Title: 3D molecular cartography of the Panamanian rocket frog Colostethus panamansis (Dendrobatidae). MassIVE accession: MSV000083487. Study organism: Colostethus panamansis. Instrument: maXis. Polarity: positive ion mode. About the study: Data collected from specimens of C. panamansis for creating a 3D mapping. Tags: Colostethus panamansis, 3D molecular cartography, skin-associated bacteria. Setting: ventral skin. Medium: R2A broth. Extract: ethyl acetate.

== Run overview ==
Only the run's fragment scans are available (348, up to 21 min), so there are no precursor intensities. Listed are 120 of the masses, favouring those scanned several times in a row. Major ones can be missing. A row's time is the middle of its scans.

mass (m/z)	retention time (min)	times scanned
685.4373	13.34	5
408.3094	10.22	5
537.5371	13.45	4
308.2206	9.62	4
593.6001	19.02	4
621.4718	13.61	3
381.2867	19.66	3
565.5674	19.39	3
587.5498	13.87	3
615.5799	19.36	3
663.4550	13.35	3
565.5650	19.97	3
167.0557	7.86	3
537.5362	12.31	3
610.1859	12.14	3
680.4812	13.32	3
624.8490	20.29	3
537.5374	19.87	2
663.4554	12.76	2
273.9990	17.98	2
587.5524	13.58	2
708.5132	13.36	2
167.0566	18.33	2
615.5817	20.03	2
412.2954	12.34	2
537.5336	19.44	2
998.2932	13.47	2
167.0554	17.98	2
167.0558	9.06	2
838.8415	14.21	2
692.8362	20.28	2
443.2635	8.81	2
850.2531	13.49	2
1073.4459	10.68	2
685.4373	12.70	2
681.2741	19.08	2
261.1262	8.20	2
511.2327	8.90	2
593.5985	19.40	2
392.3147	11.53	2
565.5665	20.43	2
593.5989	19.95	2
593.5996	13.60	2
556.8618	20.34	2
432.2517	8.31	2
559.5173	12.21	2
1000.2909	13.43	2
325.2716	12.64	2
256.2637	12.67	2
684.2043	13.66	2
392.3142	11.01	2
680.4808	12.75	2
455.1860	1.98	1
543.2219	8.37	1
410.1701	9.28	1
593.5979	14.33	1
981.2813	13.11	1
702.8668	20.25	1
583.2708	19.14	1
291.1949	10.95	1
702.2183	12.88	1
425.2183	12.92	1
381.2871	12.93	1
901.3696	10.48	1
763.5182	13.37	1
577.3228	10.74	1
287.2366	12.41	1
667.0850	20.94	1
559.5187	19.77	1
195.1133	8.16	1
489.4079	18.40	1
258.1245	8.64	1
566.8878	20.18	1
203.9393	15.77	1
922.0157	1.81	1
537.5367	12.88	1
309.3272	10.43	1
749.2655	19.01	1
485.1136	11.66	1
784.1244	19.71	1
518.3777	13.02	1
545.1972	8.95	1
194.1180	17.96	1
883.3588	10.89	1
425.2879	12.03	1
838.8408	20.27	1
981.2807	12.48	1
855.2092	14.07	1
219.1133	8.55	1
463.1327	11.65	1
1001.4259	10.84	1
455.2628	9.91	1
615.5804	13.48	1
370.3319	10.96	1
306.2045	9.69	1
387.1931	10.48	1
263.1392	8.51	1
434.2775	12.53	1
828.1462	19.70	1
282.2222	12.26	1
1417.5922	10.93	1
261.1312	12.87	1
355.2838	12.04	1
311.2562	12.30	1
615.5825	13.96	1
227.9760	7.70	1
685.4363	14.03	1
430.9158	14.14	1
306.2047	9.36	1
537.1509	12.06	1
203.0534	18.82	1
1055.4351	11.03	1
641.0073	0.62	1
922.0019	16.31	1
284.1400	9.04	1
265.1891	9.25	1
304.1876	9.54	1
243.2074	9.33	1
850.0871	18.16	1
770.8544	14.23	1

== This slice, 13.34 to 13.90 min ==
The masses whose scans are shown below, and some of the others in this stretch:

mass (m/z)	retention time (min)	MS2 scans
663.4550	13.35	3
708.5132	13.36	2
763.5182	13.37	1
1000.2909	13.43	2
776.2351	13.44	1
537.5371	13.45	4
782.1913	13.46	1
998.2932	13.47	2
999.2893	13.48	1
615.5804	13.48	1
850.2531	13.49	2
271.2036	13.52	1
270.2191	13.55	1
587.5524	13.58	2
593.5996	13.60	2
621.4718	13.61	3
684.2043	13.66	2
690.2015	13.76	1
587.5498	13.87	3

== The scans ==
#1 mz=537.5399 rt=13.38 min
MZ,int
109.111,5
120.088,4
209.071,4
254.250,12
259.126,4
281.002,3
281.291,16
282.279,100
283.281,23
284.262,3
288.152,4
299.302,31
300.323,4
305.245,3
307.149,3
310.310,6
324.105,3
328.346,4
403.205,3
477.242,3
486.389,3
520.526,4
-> C34H69N2O2+; most likely C34H68N2O2 as [M+H]+. No structure assigned. (p = 0.85). Likely class: Fatty Acyls.
Chance of each structure for C34H68N2O2 [M+H]+:
  N-[2-(hexadecanoylamino)ethyl]hexadecanamide, CCCCCCCCCCCCCCCC(=O)NCCNC(=O)CCCCCCCCCCCCCCC (0.52)
  other (0.48)
Peaks:
  310.310: C20H40NO+
  299.302: C18H39N2O+
  282.279: C18H36NO+
  254.250: C16H32NO+

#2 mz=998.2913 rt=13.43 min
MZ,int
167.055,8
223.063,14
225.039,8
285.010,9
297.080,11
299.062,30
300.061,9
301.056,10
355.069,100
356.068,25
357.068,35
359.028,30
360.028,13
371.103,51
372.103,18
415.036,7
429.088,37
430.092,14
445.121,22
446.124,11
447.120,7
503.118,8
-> Reads as siloxane background ion. (p = 0.95)

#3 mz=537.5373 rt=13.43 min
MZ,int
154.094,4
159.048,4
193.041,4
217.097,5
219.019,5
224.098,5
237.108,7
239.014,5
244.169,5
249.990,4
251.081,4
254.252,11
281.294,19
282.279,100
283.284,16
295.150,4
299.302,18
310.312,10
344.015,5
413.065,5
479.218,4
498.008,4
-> C34H69N2O2+; most likely C34H68N2O2 as [M+H]+. No structure assigned. (p = 0.82). Likely class: Fatty Acyls.
Chance of each structure for C34H68N2O2 [M+H]+:
  N-[2-(hexadecanoylamino)ethyl]hexadecanamide, CCCCCCCCCCCCCCCC(=O)NCCNC(=O)CCCCCCCCCCCCCCC (0.51)
  other (0.49)
Peaks:
  310.312: C20H40NO+
  282.279: C18H36NO+
  281.294: C18H37N2+

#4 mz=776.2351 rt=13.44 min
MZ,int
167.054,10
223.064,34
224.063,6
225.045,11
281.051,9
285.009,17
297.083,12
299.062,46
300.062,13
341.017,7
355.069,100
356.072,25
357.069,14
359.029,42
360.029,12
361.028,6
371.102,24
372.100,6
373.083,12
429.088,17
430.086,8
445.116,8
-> Reads as siloxane background ion. (p = 0.95)

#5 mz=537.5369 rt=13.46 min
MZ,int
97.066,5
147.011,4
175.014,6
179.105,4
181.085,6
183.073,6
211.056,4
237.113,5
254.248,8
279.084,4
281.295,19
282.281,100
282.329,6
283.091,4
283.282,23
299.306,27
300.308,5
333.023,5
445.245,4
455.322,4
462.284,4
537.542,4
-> [M+H]+ of C34H68N2O2; a weak lead is N-[2-(hexadecanoylamino)ethyl]hexadecanamide, CCCCCCCCCCCCCCCC(=O)NCCNC(=O)CCCCCCCCCCCCCCC or something close to it. (p = 0.63).
Peaks:
  299.306: C18H39N2O+
  282.281: C18H36NO+
  281.295: C18H37N2+
  254.248: C16H32NO+
  179.105: C11H15O2+
  97.066: C6H9O+

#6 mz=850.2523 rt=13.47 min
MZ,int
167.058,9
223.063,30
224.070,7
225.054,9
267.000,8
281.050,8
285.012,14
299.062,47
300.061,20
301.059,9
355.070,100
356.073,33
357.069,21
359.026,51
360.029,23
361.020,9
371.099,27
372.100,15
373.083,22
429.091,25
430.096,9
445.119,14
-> Reads as siloxane background ion. (p = 0.95)

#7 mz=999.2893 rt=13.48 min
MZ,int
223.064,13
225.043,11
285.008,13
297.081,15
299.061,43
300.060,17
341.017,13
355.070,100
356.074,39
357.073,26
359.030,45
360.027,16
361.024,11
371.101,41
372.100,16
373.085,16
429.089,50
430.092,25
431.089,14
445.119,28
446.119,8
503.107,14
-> Reads as siloxane background ion. (p = 0.95)

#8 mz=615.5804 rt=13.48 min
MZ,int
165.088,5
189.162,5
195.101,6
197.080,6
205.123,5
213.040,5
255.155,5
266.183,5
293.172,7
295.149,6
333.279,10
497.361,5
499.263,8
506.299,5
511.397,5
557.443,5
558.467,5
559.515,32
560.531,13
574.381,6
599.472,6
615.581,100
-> Tentative composition C38H76N2NaO2+. This ion alone may not settle the call.

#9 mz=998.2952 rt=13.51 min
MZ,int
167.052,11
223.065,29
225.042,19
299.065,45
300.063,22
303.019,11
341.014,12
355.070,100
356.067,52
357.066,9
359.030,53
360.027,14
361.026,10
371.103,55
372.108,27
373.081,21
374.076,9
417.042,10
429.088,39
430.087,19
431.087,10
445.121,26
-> Reads as siloxane background ion. (p = 0.95)

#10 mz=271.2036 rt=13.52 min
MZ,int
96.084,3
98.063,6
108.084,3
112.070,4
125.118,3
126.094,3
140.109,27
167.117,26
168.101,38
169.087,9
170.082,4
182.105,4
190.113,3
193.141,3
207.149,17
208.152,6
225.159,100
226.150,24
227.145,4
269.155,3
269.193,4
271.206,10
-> Precursor loses C2H6O to 225.159. Candidate ion formulas, none certain: C14H27N2O3+ 0.12.

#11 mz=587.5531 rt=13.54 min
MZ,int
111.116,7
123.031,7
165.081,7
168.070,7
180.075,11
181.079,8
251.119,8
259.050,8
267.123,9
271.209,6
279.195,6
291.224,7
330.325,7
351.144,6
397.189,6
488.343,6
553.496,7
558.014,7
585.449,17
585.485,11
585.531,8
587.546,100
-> Tentative composition C36H72N2NaO2+. This ion alone may not settle the call.

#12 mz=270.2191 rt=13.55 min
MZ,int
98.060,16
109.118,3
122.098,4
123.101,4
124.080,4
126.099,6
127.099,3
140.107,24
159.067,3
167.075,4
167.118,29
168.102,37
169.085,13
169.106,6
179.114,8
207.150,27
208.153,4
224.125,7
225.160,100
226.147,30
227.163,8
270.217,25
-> Tentative composition C14H28N3O2+. (p = 0.86).
Peaks:
  270.217: C14H28N3O2+ precursor
  225.160: C12H21N2O2+ (loss of C2H7N)
  207.150: C12H19N2O+
  168.102: C9H14NO2+
  167.118: C9H15N2O+
  140.107: C8H14NO+
  98.060: C5H8NO+

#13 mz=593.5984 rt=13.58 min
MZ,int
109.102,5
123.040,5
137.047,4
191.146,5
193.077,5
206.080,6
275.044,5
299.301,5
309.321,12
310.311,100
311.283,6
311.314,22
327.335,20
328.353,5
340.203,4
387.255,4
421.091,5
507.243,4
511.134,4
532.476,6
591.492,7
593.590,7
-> Tentative composition C38H77N2O2+. (p = 0.59). Likely class: Fatty Acyls.
Chance of each structure for C38H76N2O2 [M+H]+:
  CCCCCCCCCCCCCCCCCC(=O)NCCNC(=O)CCCCCCCCCCCCCCCCC (0.43)
  other (0.57)
Peaks:
  327.335: C20H43N2O+
  310.311: C20H40NO+
  109.102: C8H13+

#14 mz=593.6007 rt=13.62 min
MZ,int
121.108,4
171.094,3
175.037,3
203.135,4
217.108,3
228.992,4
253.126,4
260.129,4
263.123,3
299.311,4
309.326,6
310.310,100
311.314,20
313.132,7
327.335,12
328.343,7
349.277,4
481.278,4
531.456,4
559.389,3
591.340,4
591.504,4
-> Candidate ion formulas, none certain: C38H77N2O2+ 0.20.

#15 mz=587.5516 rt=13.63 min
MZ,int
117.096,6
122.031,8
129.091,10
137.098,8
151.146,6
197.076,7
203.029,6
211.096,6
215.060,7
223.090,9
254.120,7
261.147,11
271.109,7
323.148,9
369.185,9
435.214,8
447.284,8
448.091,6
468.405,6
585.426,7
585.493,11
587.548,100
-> Ion formula C36H72N2NaO2+; adduct and structure open. This ion alone may not settle the call.

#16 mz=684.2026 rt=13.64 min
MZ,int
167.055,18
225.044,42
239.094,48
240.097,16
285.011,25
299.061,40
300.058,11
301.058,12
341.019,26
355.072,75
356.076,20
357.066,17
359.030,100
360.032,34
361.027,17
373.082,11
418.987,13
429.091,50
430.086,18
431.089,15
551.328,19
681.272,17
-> Reads as siloxane background ion. (p = 0.95)

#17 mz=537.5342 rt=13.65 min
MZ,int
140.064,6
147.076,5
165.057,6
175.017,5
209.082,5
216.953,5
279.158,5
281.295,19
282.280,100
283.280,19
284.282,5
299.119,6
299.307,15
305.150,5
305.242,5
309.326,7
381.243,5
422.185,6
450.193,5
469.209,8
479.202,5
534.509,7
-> [M+H]+ of C34H68N2O2; a weak lead is N-[2-(hexadecanoylamino)ethyl]hexadecanamide, CCCCCCCCCCCCCCCC(=O)NCCNC(=O)CCCCCCCCCCCCCCC or something close to it. This scan alone may not settle the call. (p = 0.70).
Peaks:
  309.326: C20H41N2+
  299.307: C18H39N2O+
  282.280: C18H36NO+
  281.295: C18H37N2+

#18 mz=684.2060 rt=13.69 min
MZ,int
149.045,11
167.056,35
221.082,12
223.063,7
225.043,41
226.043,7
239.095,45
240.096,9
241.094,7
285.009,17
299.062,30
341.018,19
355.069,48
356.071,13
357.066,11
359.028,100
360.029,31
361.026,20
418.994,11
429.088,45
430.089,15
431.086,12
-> Reads as siloxane background ion. (p = 0.95)

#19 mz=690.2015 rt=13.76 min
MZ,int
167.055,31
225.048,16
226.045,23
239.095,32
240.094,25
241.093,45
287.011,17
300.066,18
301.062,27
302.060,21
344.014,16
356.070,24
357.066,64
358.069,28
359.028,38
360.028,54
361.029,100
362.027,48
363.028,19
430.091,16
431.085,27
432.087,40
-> Candidate ion formulas, none certain: C32H36NO16+ 0.20.

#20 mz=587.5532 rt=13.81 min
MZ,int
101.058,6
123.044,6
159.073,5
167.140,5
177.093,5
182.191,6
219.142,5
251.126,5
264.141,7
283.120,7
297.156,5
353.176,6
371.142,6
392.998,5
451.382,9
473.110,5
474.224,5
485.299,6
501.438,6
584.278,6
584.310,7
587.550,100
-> Tentative composition C36H72N2NaO2+. This ion alone may not settle the call.

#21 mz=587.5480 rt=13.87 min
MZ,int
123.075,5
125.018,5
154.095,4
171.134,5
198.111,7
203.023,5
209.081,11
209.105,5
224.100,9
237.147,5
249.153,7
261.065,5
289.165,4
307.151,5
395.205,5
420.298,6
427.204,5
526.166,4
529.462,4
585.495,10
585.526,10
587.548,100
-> Tentative composition C36H72N2NaO2+. This ion alone may not settle the call.

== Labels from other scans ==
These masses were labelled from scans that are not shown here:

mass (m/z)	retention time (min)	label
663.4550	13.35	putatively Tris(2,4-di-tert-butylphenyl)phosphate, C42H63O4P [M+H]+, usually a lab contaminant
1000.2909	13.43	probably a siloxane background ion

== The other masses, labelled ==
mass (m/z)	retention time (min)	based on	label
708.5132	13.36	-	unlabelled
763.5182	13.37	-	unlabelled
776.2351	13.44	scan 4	probably a siloxane background ion
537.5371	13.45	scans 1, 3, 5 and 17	tentatively N-[2-(hexadecanoylamino)ethyl]hexadecanamide or an isomer, C34H68N2O2 [M+H]+, usually a lab contaminant
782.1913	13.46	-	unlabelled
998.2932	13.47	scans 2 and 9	probably a siloxane background ion
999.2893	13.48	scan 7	probably a siloxane background ion
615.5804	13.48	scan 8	tentatively C38H76N2NaO2+
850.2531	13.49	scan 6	probably a siloxane background ion
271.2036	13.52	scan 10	unlabelled
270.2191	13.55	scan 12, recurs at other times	tentatively C14H28N3O2+ (perhaps background, or a peak's tail)
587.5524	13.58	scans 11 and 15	tentatively C36H72N2NaO2+
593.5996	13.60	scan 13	tentatively C38H77N2O2+
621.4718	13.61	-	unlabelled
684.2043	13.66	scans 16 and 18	probably a siloxane background ion
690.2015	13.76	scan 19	unlabelled
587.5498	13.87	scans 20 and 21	tentatively C36H72N2NaO2+